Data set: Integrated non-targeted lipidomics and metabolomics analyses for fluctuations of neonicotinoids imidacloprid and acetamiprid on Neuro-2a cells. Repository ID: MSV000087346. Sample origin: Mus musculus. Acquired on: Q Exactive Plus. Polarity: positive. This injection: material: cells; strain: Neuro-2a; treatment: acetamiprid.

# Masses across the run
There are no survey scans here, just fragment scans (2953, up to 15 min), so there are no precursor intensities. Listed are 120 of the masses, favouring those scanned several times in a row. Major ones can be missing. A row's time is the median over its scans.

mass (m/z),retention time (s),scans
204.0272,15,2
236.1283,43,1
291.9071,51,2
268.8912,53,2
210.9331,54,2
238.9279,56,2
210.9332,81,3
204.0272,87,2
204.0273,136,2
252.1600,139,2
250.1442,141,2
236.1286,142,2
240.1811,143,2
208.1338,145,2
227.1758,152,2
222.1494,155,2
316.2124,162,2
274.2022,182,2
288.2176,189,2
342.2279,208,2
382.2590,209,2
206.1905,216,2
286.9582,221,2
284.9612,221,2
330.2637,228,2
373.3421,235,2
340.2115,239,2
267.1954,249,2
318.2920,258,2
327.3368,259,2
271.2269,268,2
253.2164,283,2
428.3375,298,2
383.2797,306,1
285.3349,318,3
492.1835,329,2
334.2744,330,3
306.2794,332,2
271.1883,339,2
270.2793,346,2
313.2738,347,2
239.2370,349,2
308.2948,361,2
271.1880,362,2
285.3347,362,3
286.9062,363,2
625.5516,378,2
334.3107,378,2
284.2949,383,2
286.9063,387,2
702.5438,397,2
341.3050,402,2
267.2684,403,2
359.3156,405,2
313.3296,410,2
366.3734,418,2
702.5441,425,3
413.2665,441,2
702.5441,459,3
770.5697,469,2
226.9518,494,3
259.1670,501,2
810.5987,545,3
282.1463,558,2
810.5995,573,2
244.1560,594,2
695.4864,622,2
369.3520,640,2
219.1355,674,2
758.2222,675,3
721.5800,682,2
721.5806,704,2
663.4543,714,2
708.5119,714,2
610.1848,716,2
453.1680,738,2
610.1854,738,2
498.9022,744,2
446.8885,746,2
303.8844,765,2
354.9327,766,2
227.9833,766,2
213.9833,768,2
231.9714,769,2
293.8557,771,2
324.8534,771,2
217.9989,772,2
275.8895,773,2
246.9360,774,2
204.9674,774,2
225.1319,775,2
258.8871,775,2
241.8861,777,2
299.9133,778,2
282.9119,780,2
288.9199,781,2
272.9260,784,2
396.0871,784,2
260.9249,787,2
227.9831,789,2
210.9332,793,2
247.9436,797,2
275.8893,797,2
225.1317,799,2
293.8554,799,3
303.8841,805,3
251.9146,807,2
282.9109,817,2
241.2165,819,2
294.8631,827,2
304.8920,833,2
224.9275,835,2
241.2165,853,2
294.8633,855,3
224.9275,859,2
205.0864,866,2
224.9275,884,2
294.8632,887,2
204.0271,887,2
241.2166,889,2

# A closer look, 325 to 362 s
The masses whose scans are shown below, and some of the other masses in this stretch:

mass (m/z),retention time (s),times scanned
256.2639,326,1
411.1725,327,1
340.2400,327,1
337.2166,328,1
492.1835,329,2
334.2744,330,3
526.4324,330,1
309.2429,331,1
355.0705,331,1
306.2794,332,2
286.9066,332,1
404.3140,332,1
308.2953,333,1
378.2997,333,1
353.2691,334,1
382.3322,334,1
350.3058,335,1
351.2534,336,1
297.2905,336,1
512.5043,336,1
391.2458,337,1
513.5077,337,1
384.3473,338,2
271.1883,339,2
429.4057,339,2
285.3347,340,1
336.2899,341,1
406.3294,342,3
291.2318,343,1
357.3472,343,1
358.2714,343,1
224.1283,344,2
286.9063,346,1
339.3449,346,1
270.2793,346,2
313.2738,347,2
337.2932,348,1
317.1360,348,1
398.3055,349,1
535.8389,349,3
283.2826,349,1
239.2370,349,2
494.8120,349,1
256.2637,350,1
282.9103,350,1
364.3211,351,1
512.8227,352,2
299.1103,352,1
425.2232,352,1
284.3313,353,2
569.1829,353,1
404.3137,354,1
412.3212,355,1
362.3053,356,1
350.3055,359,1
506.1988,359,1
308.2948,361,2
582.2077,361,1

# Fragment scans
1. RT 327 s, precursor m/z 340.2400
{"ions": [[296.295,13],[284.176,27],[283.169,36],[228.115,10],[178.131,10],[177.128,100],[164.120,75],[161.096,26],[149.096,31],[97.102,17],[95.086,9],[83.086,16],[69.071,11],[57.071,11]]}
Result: Level 3: C23H32O2 | [M]+ | 2,2`-Methylenebis(6-tert-butyl-p-cresol) or isomer | CC(C)(C)c1cc(C)cc(Cc2cc(C)cc(C(C)(C)C)c2O)c1O.
Fragment ions: m/z 283.169 C19H23O2+ (loss of C4H9); m/z 177.128 C12H17O+ (loss of C11H15O); m/z 164.120 C11H16O+•; m/z 161.096 C11H13O+ (loss of C12H19O); m/z 149.096 C10H13O+ (loss of C13H19O); m/z 57.071 C4H9+

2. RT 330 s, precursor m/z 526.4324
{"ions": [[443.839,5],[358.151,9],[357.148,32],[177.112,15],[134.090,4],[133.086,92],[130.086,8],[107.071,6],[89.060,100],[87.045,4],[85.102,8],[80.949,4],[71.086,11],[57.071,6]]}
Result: Tentatively CCCCCCCCCCCCCOCCOCCOCCOCCOCCOCCOCCO or a related isomer (C27H56O8, [M+NH4]+). Class: Organooxygen compounds.
Fragment ions: m/z 107.071 C4H11O3+; m/z 85.102 C6H13+; m/z 71.086 C5H11+; m/z 57.071 C4H9+

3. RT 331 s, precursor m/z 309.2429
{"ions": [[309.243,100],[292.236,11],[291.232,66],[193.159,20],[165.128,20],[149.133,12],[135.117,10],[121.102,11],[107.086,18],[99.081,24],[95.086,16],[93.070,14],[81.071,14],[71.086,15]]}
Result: Composition C19H33O3+; not identified further.
Fragment ions: m/z 309.243 C19H33O3+ (precursor); m/z 291.232 C19H31O2+ (loss of H2O); m/z 193.159 C13H21O+ (loss of C6H12O2); m/z 165.128 C11H17O+ (loss of C8H16O2); m/z 149.133 C11H17+ (loss of C8H16O3); m/z 135.117 C10H15+ (loss of C9H18O3); m/z 121.102 C9H13+ (loss of C10H20O3); m/z 107.086 C8H11+; m/z 99.081 C6H11O+; m/z 95.086 C7H11+; m/z 93.070 C7H9+; m/z 81.071 C6H9+; m/z 71.086 C5H11+

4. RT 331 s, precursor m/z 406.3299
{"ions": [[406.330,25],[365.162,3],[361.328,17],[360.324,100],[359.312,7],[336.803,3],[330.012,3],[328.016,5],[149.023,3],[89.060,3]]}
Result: Composition C23H45NNaO3+; not identified further. Another ion of the same compound would help confirm this.
Fragment ions: m/z 406.330 C23H45NNaO3+ (precursor); m/z 360.324 C22H43NNaO+ (loss of CH2O2)

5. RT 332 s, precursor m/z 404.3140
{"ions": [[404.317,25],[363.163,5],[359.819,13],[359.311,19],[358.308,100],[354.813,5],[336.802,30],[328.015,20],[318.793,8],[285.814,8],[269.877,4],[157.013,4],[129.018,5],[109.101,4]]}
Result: Composition C23H43NNaO3+; not identified further. Another ion of the same compound would help confirm this.
Fragment ions: m/z 404.317 C23H43NNaO3+ (precursor); m/z 358.308 C22H41NNaO+ (loss of CH2O2); m/z 109.101 C8H13+

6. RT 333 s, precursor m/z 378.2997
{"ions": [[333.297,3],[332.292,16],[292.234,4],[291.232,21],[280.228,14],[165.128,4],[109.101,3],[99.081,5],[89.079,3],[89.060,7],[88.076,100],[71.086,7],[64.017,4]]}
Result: Composition C23H40NO3+; not identified further.
Fragment ions: m/z 291.232 C19H31O2+ (loss of C4H9NO); m/z 280.228 C17H30NO2+ (loss of C6H10O); m/z 99.081 C6H11O+; m/z 88.076 C4H10NO+; m/z 71.086 C5H11+

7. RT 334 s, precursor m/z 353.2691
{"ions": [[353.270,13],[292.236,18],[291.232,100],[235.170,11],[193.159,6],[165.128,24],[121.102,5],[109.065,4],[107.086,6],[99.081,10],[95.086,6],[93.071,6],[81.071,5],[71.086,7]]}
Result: Likely formula C21H36O4 ([M+H]+, ion C21H37O4+).
Chance of each structure for C21H36O4 [M+H]+: CCCCCc1cc(C)c(CCCCCCCCC(=O)OCCO)o1 (in silico): 15%; CCCCc1oc(CCCCCCCCC(=O)OCCO)c(C)c1C (in silico): 3%; other: 82%
Fragment ions: m/z 353.270 C21H37O4+ (precursor); m/z 291.232 C19H31O2+ (loss of C2H6O2); m/z 235.170 C15H23O2+ (loss of C6H14O2); m/z 193.159 C13H21O+ (loss of C8H16O3); m/z 165.128 C11H17O+ (loss of C10H20O3); m/z 121.102 C9H13+; m/z 109.065 C7H9O+; m/z 107.086 C8H11+; m/z 99.081 C6H11O+; m/z 95.086 C7H11+; m/z 93.071 C7H9+; m/z 81.071 C6H9+; m/z 71.086 C5H11+

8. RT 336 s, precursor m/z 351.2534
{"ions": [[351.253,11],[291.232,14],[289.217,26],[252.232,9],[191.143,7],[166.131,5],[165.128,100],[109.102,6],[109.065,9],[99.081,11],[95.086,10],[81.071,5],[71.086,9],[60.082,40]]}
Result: Likely formula C21H34O4 ([M+H]+, ion C21H35O4+).
Fragment ions: m/z 351.253 C21H35O4+ (precursor); m/z 291.232 C19H31O2+ (loss of C2H4O2); m/z 289.217 C19H29O2+ (loss of C2H6O2); m/z 191.143 C13H19O+ (loss of C8H16O3); m/z 165.128 C11H17O+ (loss of C10H18O3); m/z 109.102 C8H13+; m/z 109.065 C7H9O+; m/z 99.081 C6H11O+; m/z 95.086 C7H11+; m/z 81.071 C6H9+; m/z 71.086 C5H11+

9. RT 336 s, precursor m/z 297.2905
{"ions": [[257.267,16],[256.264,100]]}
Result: Best ion formula, uncertain: C18H37N2O+.
Fragment ions: m/z 256.264 C16H34NO+ (loss of C2H3N)

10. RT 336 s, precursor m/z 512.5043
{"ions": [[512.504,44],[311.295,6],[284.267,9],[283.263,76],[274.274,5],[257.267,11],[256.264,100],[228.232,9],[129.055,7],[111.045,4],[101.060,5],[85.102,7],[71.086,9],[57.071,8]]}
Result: Composition C32H66NO3+; not identified further. Class: Fatty Acyls.
Fragment ions: m/z 512.504 C32H66NO3+ (precursor); m/z 311.295 C20H39O2+; m/z 283.263 C18H35O2+; m/z 274.274 C16H36NO2+; m/z 256.264 C16H34NO+; m/z 228.232 C14H30NO+; m/z 129.055 C6H9O3+; m/z 101.060 C5H9O2+; m/z 85.102 C6H13+; m/z 71.086 C5H11+; m/z 57.071 C4H9+

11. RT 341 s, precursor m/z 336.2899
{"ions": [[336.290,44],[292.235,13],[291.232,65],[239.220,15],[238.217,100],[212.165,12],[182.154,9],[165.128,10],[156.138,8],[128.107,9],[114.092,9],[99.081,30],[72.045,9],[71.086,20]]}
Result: Likely formula C21H37NO2 ([M+H]+, ion C21H38NO2+).
Fragment ions: m/z 336.290 C21H38NO2+ (precursor); m/z 291.232 C19H31O2+ (loss of C2H7N); m/z 238.217 C15H28NO+ (loss of C6H10O); m/z 212.165 C12H22NO2+ (loss of C9H16); m/z 182.154 C11H20NO+ (loss of C10H18O); m/z 165.128 C11H17O+ (loss of C10H21NO); m/z 156.138 C9H18NO+ (loss of C12H20O); m/z 128.107 C7H14NO+; m/z 114.092 C6H12NO+; m/z 99.081 C6H11O+; m/z 72.045 C3H6NO+; m/z 71.086 C5H11+

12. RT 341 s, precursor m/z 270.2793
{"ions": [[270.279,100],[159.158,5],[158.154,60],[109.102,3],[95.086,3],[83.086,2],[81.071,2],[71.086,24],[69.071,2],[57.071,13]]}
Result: Likely formula C17H35NO ([M+H]+, ion C17H36NO+).
Chance of each structure for C17H35NO [M+H]+: N,N-bis(2-ethylhexyl)formamide, CCCCC(CC)CN(C=O)CC(CC)CCCC: 28%; N,N-dioctylformamide, CCCCCCCCN(C=O)CCCCCCCC: 6%; N-octylnonanamide, CCCCCCCCNC(=O)CCCCCCCC: 4%; other: 62%
Fragment ions: m/z 270.279 C17H36NO+ (precursor); m/z 158.154 C9H20NO+ (loss of C8H16); m/z 109.102 C8H13+; m/z 95.086 C7H11+; m/z 81.071 C6H9+; m/z 71.086 C5H11+ (loss of C12H25NO); m/z 57.071 C4H9+

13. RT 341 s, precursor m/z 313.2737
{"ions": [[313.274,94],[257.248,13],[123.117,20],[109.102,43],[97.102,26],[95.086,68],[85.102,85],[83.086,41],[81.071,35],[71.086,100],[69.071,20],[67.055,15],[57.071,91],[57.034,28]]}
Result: Composition C19H37O3+; not identified further. Class: Glycerolipids.
Fragment ions: m/z 313.274 C19H37O3+ (precursor); m/z 257.248 C16H33O2+ (loss of C3H4O); m/z 123.117 C9H15+ (loss of C10H22O3); m/z 109.102 C8H13+; m/z 97.102 C7H13+; m/z 95.086 C7H11+; m/z 85.102 C6H13+; m/z 83.086 C6H11+; m/z 81.071 C6H9+; m/z 71.086 C5H11+; m/z 69.071 C5H9+; m/z 67.055 C5H7+; m/z 57.071 C4H9+; m/z 57.034 C3H5O+

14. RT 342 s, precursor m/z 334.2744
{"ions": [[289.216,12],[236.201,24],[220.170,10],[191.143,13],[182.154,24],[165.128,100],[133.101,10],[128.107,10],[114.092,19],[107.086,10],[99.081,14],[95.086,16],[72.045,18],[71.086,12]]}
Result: Best ion formula, uncertain: C21H36NO2+.
Fragment ions: m/z 289.216 C19H29O2+ (loss of C2H7N); m/z 236.201 C15H26NO+ (loss of C6H10O); m/z 220.170 C14H22NO+ (loss of C7H14O); m/z 191.143 C13H19O+ (loss of C8H17NO); m/z 182.154 C11H20NO+ (loss of C10H16O); m/z 165.128 C11H17O+ (loss of C10H19NO); m/z 133.101 C10H13+; m/z 128.107 C7H14NO+; m/z 114.092 C6H12NO+; m/z 107.086 C8H11+; m/z 99.081 C6H11O+; m/z 95.086 C7H11+; m/z 72.045 C3H6NO+; m/z 71.086 C5H11+

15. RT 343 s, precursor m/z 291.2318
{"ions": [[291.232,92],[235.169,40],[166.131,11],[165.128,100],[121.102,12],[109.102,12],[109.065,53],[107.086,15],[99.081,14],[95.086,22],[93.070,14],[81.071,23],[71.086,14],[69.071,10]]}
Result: Composition C19H31O2+; not identified further.
Fragment ions: m/z 291.232 C19H31O2+ (precursor); m/z 235.169 C15H23O2+ (loss of C4H8); m/z 165.128 C11H17O+ (loss of C8H14O); m/z 121.102 C9H13+ (loss of C10H18O2); m/z 109.102 C8H13+ (loss of C11H18O2); m/z 109.065 C7H9O+ (loss of C12H22O); m/z 107.086 C8H11+ (loss of C11H20O2); m/z 99.081 C6H11O+ (loss of C13H20O); m/z 95.086 C7H11+ (loss of C12H20O2); m/z 93.070 C7H9+ (loss of C12H22O2); m/z 81.071 C6H9+; m/z 71.086 C5H11+; m/z 69.071 C5H9+

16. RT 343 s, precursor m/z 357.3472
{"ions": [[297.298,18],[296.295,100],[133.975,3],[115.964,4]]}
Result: Best ion formula, uncertain: C21H45N2O2+.
Chance of each structure for C21H44N2O2 [M+H]+: 3-(hexadecanoylamino)-N,N-dimethylpropan-1-amine oxide, CCCCCCCCCCCCCCCC(=O)NCCC[N+](C)(C)[O-]: 43%; other: 57%
Fragment ions: m/z 296.295 C19H38NO+ (loss of C2H7NO)

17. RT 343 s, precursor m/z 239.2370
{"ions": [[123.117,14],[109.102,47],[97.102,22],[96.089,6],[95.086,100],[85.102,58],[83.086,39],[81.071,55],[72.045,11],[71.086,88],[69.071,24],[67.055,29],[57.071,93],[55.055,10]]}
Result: Composition C16H31O+; not identified further.
Fragment ions: m/z 123.117 C9H15+ (loss of C7H16O); m/z 109.102 C8H13+ (loss of C8H18O); m/z 97.102 C7H13+ (loss of C9H18O); m/z 95.086 C7H11+ (loss of C9H20O); m/z 85.102 C6H13+ (loss of C10H18O); m/z 83.086 C6H11+ (loss of C10H20O); m/z 81.071 C6H9+ (loss of C10H22O); m/z 71.086 C5H11+ (loss of C11H20O); m/z 69.071 C5H9+ (loss of C11H22O); m/z 67.055 C5H7+ (loss of C11H24O); m/z 57.071 C4H9+ (loss of C12H22O); m/z 55.055 C4H7+ (loss of C12H24O)

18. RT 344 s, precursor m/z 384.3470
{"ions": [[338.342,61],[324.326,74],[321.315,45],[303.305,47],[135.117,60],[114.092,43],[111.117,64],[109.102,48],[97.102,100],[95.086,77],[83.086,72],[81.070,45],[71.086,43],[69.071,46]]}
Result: Likely formula C23H45NO3 ([M+H]+, ion C23H46NO3+).
Fragment ions: m/z 338.342 C22H44NO+ (loss of CH2O2); m/z 324.326 C21H42NO+ (loss of C2H4O2); m/z 303.305 C22H39+; m/z 135.117 C10H15+; m/z 114.092 C6H12NO+; m/z 111.117 C8H15+; m/z 109.102 C8H13+; m/z 97.102 C7H13+; m/z 95.086 C7H11+; m/z 83.086 C6H11+; m/z 81.070 C6H9+; m/z 71.086 C5H11+; m/z 69.071 C5H9+

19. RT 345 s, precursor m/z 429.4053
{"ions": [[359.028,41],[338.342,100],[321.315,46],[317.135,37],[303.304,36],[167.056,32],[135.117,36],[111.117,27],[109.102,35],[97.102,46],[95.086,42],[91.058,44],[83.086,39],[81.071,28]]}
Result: Best ion formula, uncertain: C25H53N2O3+. A better scan would help confirm this.
Fragment ions: m/z 338.342 C22H44NO+ (loss of C3H9NO2); m/z 321.315 C22H41O+; m/z 135.117 C10H15+; m/z 111.117 C8H15+; m/z 109.102 C8H13+; m/z 97.102 C7H13+; m/z 95.086 C7H11+; m/z 83.086 C6H11+; m/z 81.071 C6H9+

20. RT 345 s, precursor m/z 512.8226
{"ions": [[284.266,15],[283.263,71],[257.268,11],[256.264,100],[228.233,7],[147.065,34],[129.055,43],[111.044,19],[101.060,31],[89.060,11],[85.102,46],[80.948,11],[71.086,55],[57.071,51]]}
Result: Fragments with one fitting formula: 111.044 C6H7O2+, 101.060 C5H9O2+, 89.060 C4H9O2+, 85.102 C6H13+, 71.086 C5H11+, 57.071 C4H9+.

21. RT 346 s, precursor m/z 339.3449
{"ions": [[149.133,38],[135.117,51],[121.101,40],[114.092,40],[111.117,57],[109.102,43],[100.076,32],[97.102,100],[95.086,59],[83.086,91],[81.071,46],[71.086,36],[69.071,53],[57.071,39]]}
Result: Likely the lipid FA 22:1 amide (C22H43NO, [M+H]+). What was isolated is the M+1 isotope of that ion.

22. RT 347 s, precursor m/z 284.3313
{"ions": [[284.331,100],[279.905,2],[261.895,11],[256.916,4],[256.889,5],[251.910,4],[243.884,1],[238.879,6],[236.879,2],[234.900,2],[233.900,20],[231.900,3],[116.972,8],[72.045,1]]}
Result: Reads as inorganic or metal-containing ion.

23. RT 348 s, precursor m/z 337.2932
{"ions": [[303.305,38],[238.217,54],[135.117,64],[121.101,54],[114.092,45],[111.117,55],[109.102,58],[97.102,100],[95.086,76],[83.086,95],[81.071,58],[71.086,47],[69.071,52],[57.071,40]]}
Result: Fragments with one fitting formula: 135.117 C10H15+, 121.101 C9H13+, 111.117 C8H15+, 109.102 C8H13+, 97.102 C7H13+, 95.086 C7H11+, 83.086 C6H11+, 81.071 C6H9+, 71.086 C5H11+, 69.071 C5H9+, 57.071 C4H9+.

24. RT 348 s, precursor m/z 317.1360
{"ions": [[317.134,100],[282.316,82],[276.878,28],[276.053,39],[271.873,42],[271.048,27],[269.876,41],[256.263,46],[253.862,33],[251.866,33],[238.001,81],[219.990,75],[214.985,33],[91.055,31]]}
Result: Fragments with one fitting formula: 91.055 C7H7+.

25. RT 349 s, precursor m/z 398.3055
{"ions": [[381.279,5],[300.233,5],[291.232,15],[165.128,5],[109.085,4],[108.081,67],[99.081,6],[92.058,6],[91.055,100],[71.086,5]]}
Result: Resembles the [M+H]+ spectrum of FA 18:2 amide of benzylamine (m/z 370.3104); the precursor differs by +CO. So [M+H]+ of C26H39NO2. The scaffold is a hypothesis.
Fragment ions: m/z 300.233 C20H30NO+ (loss of C6H10O); m/z 291.232 C19H31O2+ (loss of C7H9N); m/z 165.128 C11H17O+; m/z 108.081 C7H10N+; m/z 91.055 C7H7+

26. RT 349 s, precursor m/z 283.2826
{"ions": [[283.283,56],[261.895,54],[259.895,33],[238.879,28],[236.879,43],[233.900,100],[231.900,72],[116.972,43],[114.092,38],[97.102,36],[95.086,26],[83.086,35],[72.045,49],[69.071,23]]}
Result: Best ion formula, uncertain: C18H36NO+. What was isolated is the M+1 isotope of that ion.

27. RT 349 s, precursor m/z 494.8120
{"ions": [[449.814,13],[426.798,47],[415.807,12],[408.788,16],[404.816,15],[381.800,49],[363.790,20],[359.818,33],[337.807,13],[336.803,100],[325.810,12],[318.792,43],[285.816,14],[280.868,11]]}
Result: Reads as inorganic or metal-containing ion.

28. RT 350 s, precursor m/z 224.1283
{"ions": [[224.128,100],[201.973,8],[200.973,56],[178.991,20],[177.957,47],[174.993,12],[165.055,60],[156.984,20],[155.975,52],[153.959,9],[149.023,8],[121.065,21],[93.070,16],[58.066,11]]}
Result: Best ion formula, uncertain: C12H18NO3+.

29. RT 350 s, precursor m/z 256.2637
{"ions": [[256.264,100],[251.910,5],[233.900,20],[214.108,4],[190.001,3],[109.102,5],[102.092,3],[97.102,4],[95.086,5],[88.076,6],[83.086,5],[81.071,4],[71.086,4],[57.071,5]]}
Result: Composition C16H34NO+; not identified further.
Fragment ions: m/z 256.264 C16H34NO+ (precursor); m/z 109.102 C8H13+; m/z 102.092 C5H12NO+ (loss of C11H22); m/z 97.102 C7H13+ (loss of C9H21NO); m/z 95.086 C7H11+; m/z 88.076 C4H10NO+ (loss of C12H24); m/z 83.086 C6H11+ (loss of C10H23NO); m/z 81.071 C6H9+; m/z 71.086 C5H11+ (loss of C11H23NO); m/z 57.071 C4H9+ (loss of C12H25NO)

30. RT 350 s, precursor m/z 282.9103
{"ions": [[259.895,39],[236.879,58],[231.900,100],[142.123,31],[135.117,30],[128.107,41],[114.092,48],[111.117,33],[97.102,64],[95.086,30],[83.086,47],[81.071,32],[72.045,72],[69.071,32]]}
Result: Reads as inorganic or metal-containing ion. A better scan would help confirm this.

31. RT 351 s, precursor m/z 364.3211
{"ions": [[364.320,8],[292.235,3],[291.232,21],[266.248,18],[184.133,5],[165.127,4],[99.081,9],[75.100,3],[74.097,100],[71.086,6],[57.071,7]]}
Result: Likely formula C23H41NO2 ([M+H]+, ion C23H42NO2+). Class: Fatty Acyls.
Fragment ions: m/z 364.320 C23H42NO2+ (precursor); m/z 291.232 C19H31O2+ (loss of C4H11N); m/z 266.248 C17H32NO+ (loss of C6H10O); m/z 184.133 C10H18NO2+ (loss of C13H24); m/z 99.081 C6H11O+; m/z 74.097 C4H12N+; m/z 71.086 C5H11+; m/z 57.071 C4H9+

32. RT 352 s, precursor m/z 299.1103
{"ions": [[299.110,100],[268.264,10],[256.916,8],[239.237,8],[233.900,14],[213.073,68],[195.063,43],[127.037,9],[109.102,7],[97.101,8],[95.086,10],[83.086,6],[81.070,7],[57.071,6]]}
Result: Likely formula C12H20O7 ([M+Na]+, ion C12H20NaO7+).
Chance of each structure for C12H20O7 [M+Na]+: 3R-[3R-(3R-Hydroxybutyryloxy)-butyryloxy)buteric acid, CC(O)CC(=O)OC(C)CC(=O)OC(C)CC(=O)O: 21%; other: 79%
Fragment ions: m/z 299.110 C12H20NaO7+ (precursor); m/z 213.073 C8H14NaO5+ (loss of C4H6O2); m/z 195.063 C8H12NaO4+ (loss of C4H8O3); m/z 127.037 C4H8NaO3+ (loss of C8H12O4); m/z 109.102 C8H13+ (loss of C4H7NaO7); m/z 97.101 C7H13+; m/z 95.086 C7H11+; m/z 83.086 C6H11+; m/z 81.070 C6H9+; m/z 57.071 C4H9+

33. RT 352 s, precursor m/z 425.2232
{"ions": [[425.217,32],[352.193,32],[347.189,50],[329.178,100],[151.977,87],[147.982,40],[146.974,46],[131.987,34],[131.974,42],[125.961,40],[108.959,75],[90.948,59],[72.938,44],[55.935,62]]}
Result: Unknown.

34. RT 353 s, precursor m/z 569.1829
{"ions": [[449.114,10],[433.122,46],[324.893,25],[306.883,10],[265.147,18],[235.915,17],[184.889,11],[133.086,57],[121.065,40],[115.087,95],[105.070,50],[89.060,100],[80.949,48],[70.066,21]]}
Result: Fragments with one fitting formula: 121.065 C8H9O+, 115.087 C5H11N2O+, 105.070 C8H9+, 89.060 C4H9O2+, 70.066 C4H8N+.

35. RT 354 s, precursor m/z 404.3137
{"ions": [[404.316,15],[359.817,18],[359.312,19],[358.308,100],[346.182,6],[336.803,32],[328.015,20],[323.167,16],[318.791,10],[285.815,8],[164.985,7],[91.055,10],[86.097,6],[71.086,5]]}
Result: Best ion formula, uncertain: C23H43NNaO3+. Another ion of the same compound would help confirm this.

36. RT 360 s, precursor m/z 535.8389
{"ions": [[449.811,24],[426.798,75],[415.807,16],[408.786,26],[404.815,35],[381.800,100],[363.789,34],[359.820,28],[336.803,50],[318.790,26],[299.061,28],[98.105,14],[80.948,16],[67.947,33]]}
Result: Reads as inorganic or metal-containing ion.

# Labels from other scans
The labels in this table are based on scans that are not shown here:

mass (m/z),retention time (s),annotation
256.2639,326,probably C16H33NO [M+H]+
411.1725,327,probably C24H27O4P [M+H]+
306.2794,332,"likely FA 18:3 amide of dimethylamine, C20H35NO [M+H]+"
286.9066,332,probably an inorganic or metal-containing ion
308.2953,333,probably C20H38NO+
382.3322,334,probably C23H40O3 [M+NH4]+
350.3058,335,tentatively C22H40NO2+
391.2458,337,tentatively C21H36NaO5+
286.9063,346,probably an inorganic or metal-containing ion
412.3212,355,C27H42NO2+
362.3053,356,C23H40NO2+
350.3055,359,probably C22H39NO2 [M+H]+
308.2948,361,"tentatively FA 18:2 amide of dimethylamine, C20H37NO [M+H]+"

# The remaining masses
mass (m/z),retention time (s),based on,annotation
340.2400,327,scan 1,"tentatively 2,2`-Methylenebis(6-tert-butyl-p-cresol) or an isomer, C23H32O2 [M]+, usually a lab contaminant"
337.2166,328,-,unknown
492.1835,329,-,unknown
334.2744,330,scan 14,tentatively C21H36NO2+
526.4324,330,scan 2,"tentatively CCCCCCCCCCCCCOCCOCCOCCOCCOCCOCCOCCO or an isomer, C27H56O8 [M+NH4]+, usually a lab contaminant"
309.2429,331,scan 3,C19H33O3+
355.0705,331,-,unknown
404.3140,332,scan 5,probably C23H43NNaO3+
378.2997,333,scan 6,C23H40NO3+
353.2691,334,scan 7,probably C21H36O4 [M+H]+
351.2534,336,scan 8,probably C21H34O4 [M+H]+
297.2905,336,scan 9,tentatively C18H37N2O+
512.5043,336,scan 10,C32H66NO3+
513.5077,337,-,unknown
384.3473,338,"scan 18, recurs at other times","probably C23H45NO3 [M+H]+ (perhaps background, or a peak's tail)"
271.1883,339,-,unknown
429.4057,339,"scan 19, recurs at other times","tentatively C25H53N2O3+ (perhaps background, or a peak's tail)"
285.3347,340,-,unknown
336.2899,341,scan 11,probably C21H37NO2 [M+H]+
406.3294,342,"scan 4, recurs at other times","probably C23H45NNaO3+ (perhaps background, or a peak's tail)"
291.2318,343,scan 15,C19H31O2+
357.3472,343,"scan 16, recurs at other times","tentatively C21H45N2O2+ (perhaps background, or a peak's tail)"
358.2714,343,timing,probably [M+Na]+ of the molecule that gives 336.2899 (C21H37NO2)
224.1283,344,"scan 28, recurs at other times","tentatively C12H18NO3+ (perhaps background, or a peak's tail)"
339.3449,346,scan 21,perhaps an isotope peak of C22H44NO+
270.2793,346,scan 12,probably C17H35NO [M+H]+
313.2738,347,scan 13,C19H37O3+
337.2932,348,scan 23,unknown
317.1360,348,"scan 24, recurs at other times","unknown (perhaps background, or a peak's tail)"
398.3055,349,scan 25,probably C26H39NO2 [M+H]+
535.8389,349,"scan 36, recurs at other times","probably an inorganic or metal-containing ion (perhaps background, or a peak's tail)"
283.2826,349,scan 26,perhaps an isotope peak of C18H36NO+
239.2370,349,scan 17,C16H31O+
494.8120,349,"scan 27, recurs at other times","probably an inorganic or metal-containing ion (perhaps background, or a peak's tail)"
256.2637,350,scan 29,C16H34NO+
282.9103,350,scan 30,probably an inorganic or metal-containing ion
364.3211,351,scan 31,probably C23H41NO2 [M+H]+
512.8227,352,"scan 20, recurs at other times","unknown (perhaps background, or a peak's tail)"
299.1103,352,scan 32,probably C12H20O7 [M+Na]+
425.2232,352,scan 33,unknown
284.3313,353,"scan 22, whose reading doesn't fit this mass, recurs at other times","unknown (perhaps background, or a peak's tail)"
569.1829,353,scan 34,unknown
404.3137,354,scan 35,tentatively C23H43NNaO3+
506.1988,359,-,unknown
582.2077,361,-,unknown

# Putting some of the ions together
- At 341 s, 2 masses probably come from one molecule, C21H37NO2: 336.2899 [M+H]+ and 358.2714 [M+Na]+.